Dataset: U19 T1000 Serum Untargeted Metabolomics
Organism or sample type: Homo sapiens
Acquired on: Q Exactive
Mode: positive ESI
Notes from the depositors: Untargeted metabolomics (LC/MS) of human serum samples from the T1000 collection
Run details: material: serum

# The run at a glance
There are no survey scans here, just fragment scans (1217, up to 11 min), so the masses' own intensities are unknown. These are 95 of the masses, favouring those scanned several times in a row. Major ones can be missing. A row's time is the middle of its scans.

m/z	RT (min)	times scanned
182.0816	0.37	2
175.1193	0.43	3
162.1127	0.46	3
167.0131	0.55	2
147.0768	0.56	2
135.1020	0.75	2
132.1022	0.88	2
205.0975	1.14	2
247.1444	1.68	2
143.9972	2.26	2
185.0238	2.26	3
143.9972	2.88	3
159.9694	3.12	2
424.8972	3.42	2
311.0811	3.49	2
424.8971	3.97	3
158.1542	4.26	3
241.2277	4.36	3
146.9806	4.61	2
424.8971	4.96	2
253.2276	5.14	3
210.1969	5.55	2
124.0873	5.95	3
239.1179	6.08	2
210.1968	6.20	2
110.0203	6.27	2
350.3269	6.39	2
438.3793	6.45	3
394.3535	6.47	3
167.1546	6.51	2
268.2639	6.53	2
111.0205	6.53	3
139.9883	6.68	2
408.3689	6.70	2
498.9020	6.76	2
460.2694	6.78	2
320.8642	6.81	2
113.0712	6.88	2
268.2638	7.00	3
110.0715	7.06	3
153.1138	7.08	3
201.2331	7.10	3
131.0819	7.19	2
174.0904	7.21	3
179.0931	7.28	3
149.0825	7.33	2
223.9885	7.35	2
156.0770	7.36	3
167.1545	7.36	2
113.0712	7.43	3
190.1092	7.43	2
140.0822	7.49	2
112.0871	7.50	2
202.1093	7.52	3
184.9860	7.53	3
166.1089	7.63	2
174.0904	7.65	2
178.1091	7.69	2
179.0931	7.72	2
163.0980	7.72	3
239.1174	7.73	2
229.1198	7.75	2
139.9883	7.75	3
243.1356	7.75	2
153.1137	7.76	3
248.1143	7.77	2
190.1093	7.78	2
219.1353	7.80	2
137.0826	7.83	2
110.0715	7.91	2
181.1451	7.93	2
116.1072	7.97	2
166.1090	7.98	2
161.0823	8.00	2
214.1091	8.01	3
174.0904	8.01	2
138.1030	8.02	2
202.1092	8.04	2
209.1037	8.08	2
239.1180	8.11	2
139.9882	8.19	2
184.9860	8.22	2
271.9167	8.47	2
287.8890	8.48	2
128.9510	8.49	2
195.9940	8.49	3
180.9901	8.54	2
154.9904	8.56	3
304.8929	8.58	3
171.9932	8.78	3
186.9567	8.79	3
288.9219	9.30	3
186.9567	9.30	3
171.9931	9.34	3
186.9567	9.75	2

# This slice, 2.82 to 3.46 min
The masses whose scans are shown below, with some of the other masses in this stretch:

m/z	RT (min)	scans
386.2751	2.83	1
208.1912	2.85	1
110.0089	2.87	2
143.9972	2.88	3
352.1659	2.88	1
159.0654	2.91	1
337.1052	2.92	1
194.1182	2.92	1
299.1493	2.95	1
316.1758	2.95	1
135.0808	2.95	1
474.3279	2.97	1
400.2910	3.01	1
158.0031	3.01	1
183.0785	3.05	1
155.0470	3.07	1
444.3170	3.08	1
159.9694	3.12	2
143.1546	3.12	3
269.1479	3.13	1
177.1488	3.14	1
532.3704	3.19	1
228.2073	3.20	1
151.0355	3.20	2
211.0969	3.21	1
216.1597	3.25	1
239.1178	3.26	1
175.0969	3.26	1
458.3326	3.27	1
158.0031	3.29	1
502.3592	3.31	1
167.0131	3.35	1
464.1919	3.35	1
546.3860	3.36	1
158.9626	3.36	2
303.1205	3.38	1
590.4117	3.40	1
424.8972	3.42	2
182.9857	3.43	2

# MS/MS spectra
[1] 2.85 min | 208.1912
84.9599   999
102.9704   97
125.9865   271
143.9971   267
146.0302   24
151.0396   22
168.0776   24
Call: Best ion formula, uncertain: C10H26NO3+. This spectrum alone may not be enough to confirm it. Some main peaks are unassigned, so the spectrum may be mixed.

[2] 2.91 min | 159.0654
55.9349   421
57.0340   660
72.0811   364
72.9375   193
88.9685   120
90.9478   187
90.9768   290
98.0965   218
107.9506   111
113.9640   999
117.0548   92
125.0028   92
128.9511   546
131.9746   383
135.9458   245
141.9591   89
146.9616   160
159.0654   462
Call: The ion is C7H11O4+. A better scan would help confirm this. Some main peaks are unassigned, so the spectrum may be mixed.

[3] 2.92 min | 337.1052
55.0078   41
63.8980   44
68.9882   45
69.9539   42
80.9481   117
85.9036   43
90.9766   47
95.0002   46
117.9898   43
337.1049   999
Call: The ion is C18H18NaO5+. This ion alone may not settle the call.

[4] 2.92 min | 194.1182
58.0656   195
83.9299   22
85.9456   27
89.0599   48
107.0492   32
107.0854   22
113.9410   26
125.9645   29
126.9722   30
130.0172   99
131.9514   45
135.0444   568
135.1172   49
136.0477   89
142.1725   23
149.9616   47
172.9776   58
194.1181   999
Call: Best ion formula, uncertain: C11H16NO2+. (p = 0.66).
Chance of each structure for C11H16NO2 [M]+:
(3-carboxyphenyl)methyl-trimethylazanium, C[N+](C)(C)Cc1cccc(C(=O)O)c1, p=39%
(4-carboxyphenyl)methyl-trimethylazanium, C[N+](C)(C)Cc1ccc(C(=O)O)cc1, p=5%
not listed, p=56%
Fragment ions:
194.1181 = C11H16NO2+ precursor
135.1172 = C10H15+ (loss of CHNO2)
135.0444 = C8H7O2+ (loss of C3H9N)
107.0492 = C7H7O+ (loss of C4H9NO)
58.0656 = C3H8N+

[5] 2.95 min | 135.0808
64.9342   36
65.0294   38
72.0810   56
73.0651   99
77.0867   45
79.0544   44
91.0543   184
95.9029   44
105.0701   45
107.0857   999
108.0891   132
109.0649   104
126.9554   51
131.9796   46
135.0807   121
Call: Ion C9H11O+, likely [M+H]+ of C9H10O; structure open. (p = 0.86). Class: Benzene and substituted derivatives.
Chance of each structure for C9H10O [M+H]+:
3,4-Dimethylbenzaldehyde, Cc1ccc(C=O)cc1C, p=15%
2,4-Dimethylbenzaldehyde, Cc1ccc(C=O)c(C)c1, p=7%
3,5-Dimethylbenzaldehyde, Cc1cc(C)cc(C=O)c1, p=4%
not listed, p=74%
Fragment ions:
135.0807 = C9H11O+ precursor
109.0649 = C7H9O+ (loss of C2H2)
107.0857 = C8H11+ (loss of CO)
105.0701 = C8H9+ (loss of CH2O)
91.0543 = C7H7+ (loss of C2H4O)
79.0544 = C6H7+ (loss of C3H4O)

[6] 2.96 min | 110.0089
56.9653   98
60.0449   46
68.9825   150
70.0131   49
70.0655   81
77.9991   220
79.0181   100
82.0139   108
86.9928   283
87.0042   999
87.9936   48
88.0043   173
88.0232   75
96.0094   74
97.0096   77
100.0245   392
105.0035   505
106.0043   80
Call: Probably not a sample metabolite as such: magnesium adduct ion, MgC3H4NO2+. (p = 0.94)

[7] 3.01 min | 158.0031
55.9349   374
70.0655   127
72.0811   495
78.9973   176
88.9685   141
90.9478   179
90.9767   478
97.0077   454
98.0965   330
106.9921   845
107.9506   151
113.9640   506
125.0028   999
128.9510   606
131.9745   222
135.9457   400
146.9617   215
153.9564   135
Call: Formula: undetermined. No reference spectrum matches.

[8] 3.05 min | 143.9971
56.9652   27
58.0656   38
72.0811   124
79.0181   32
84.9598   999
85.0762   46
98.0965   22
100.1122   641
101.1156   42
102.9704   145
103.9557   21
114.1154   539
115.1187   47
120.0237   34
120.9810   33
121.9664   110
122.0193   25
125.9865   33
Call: Formula: undetermined. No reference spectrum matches.

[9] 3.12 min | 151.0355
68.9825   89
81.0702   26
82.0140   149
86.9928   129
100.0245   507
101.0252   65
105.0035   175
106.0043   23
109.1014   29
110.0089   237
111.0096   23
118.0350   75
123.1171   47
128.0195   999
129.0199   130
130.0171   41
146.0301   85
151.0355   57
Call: Probably not a sample metabolite as such: magnesium adduct ion, MgC5H7N2O2+. (p = 0.79)

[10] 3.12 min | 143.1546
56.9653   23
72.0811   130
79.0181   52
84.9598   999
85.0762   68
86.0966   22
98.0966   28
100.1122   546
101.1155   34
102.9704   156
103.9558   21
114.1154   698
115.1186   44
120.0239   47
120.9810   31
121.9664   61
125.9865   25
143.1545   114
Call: Ion C8H19N2+, likely [M+H]+ of C8H18N2; structure open. (p = 0.75).
Fragment ions:
143.1545 = C8H19N2+ precursor
100.1122 = C6H14N+ (loss of C2H5N)
85.0762 = C4H9N2+ (loss of C4H10)
72.0811 = C4H10N+ (loss of C4H9N)

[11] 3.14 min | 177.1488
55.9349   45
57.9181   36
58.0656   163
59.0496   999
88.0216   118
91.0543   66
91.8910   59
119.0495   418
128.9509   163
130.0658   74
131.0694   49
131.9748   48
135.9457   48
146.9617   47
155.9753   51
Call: Ion C9H21O3+, likely [M+H]+ of C9H20O3; structure open. (p = 0.81). Class: Organooxygen compounds.
Chance of each structure for C9H20O3 [M+H]+:
1-(1-propoxypropan-2-yloxy)propan-2-ol, CCCOCC(C)OCC(C)O, p=21%
not listed, p=79%
Fragment ions:
59.0496 = C3H7O+

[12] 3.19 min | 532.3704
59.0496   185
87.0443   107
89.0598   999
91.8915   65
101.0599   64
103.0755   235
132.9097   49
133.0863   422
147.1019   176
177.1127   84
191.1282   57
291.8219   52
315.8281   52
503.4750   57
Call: Ion C24H54NO11+, likely [M+NH4]+ of C24H50O11; structure open. (p = 0.89). Class: Organooxygen compounds.
Chance of each structure for C24H50O11 [M+NH4]+:
COCCOCCOCCOCCOCCOCCOCCOCCOCCOCCOC(C)C, p=17%
not listed, p=83%
Fragment ions:
191.1282 = C9H19O4+
177.1127 = C8H17O4+
147.1019 = C7H15O3+
133.0863 = C6H13O3+
103.0755 = C5H11O2+
101.0599 = C5H9O2+
89.0598 = C4H9O2+
87.0443 = C4H7O2+
59.0496 = C3H7O+

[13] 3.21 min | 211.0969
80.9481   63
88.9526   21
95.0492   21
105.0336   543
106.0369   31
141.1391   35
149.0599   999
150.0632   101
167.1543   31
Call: [M+H]+ of C11H14O4, probably 2-(2-Hydroxyethoxy)ethyl benzoate, O=C(OCCOCCO)c1ccccc1. (p = 0.75). Class: Benzene and substituted derivatives.
Chance of each structure for C11H14O4 [M+H]+:
2-(2-Hydroxyethoxy)ethyl benzoate, O=C(OCCOCCO)c1ccccc1, p=75%
not listed, p=25%
Fragment ions:
149.0599 = C9H9O2+ (loss of C2H6O2)
105.0336 = C7H5O+ benzoyl

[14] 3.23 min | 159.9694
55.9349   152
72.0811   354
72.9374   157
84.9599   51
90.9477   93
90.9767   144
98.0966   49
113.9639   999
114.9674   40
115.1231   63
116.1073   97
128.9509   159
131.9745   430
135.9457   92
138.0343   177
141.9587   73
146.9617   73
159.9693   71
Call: Reads as inorganic or metal-containing ion. (p = 0.80)

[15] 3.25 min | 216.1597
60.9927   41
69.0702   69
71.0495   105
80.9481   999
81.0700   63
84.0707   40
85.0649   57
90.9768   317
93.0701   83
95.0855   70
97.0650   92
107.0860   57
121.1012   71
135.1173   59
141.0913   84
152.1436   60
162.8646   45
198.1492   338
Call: The ion is C11H22NO3+. Some main peaks are unassigned, so the spectrum may be mixed.

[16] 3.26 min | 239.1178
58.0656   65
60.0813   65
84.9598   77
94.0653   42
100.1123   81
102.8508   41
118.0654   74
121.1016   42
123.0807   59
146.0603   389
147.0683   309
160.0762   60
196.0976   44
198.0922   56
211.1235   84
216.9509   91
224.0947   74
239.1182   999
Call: Ion C15H15N2O+, likely [M+H]+ of C15H14N2O; structure open. A better scan would help confirm this. (p = 0.83).
Chance of each structure for C15H14N2O [M+H]+:
Semaxanib, Cc1cc(C)c(C=C2C(O)=Nc3ccccc32)[nH]1, p=11%
not listed, p=89%
Fragment ions:
239.1182 = C15H15N2O+ precursor
224.0947 = C14H12N2O+•
211.1235 = C14H15N2+ (loss of CO)
198.0922 = C13H12NO+ (loss of C2H3N)
160.0762 = C10H10NO+ (loss of C5H5N)
147.0683 = C9H9NO+•
146.0603 = C9H8NO+ (loss of C6H7N)
123.0807 = C8H11O+
118.0654 = C8H8N+
94.0653 = C6H8N+
58.0656 = C3H8N+

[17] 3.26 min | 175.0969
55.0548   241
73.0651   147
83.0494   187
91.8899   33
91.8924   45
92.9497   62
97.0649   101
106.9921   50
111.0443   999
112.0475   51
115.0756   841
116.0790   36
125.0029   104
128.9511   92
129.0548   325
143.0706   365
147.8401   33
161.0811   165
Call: [M+H]+ of C8H14O4, probably Dimethyl adipate, COC(=O)CCCCC(=O)OC. (p = 0.77). Class: Fatty Acyls.
Chance of each structure for C8H14O4 [M+H]+:
Dimethyl adipate, COC(=O)CCCCC(=O)OC, p=77%
not listed, p=23%
Fragment ions:
161.0811 = C7H13O4+ (loss of CH2)
143.0706 = C7H11O3+ (loss of CH4O)
129.0548 = C6H9O3+ (loss of C2H6O)
115.0756 = C6H11O2+ (loss of C2H4O2)
111.0443 = C6H7O2+
97.0649 = C6H9O+ (loss of C2H6O3)
83.0494 = C5H7O+ (loss of C3H8O3)
73.0651 = C4H9O+
55.0548 = C4H7+

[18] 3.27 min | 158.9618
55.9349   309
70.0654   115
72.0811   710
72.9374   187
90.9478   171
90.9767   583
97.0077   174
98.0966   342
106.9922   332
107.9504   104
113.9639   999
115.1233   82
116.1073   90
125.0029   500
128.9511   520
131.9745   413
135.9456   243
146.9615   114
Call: Reads as salt cluster ion. (p = 0.80)

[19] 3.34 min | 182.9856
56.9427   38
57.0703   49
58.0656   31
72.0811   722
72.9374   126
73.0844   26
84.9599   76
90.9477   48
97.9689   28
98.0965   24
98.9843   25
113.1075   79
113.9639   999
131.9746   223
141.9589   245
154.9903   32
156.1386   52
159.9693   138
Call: Probably not a sample metabolite as such: iron adduct ion, FeC5H7N2O2+. (p = 0.82)

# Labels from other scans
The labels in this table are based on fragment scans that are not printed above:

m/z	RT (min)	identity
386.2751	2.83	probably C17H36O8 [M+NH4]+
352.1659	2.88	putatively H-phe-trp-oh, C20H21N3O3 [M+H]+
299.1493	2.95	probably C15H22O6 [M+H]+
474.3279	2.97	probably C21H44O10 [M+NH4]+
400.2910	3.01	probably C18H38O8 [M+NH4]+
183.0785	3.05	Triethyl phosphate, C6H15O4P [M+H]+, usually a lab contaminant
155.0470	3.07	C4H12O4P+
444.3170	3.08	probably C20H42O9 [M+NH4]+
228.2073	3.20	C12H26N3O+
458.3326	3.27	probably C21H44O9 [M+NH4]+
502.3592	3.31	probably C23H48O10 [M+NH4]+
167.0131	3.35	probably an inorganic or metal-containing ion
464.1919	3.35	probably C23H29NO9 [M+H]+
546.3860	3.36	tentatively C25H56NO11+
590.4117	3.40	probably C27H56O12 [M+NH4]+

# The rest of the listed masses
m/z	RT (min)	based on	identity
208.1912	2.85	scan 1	tentatively C10H26NO3+ (the spectrum may be mixed)
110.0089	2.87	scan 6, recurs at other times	probably a magnesium adduct ion (perhaps background, or a peak's tail)
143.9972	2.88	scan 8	unlabelled
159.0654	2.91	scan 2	probably C7H11O4+ (the spectrum may be mixed)
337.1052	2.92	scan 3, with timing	probably C18H18NaO5+, though it may just be [M+K]+ of the molecule that gives 299.1493 (C15H22O6)
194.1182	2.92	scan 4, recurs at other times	tentatively C11H16NO2+ (perhaps background, or a peak's tail)
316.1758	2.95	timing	probably [M+NH4]+ of the molecule that gives 299.1493 (C15H22O6)
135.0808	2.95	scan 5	probably C9H10O [M+H]+
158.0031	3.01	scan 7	unlabelled
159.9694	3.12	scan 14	probably an inorganic or metal-containing ion
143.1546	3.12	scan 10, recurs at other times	probably C8H18N2 [M+H]+ (perhaps background, or a peak's tail)
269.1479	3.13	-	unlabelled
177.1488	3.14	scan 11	probably C9H20O3 [M+H]+
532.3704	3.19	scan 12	probably C24H50O11 [M+NH4]+
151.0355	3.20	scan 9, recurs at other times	probably a magnesium adduct ion (perhaps background, or a peak's tail)
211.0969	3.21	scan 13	likely 2-(2-Hydroxyethoxy)ethyl benzoate, C11H14O4 [M+H]+, usually a lab contaminant
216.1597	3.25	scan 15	probably C11H22NO3+ (the spectrum may be mixed)
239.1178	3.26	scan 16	probably C15H14N2O [M+H]+
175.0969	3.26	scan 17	likely Dimethyl adipate, C8H14O4 [M+H]+, usually a lab contaminant
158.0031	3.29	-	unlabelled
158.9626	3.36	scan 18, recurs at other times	probably a salt cluster ion (perhaps background, or a peak's tail)
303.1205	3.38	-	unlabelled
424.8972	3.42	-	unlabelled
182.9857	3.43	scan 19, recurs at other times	probably an iron adduct ion (perhaps background, or a peak's tail)

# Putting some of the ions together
- At 2.95 min, 2 masses probably come from one molecule, C15H22O6: 299.1493 [M+H]+ and 316.1758 [M+NH4]+.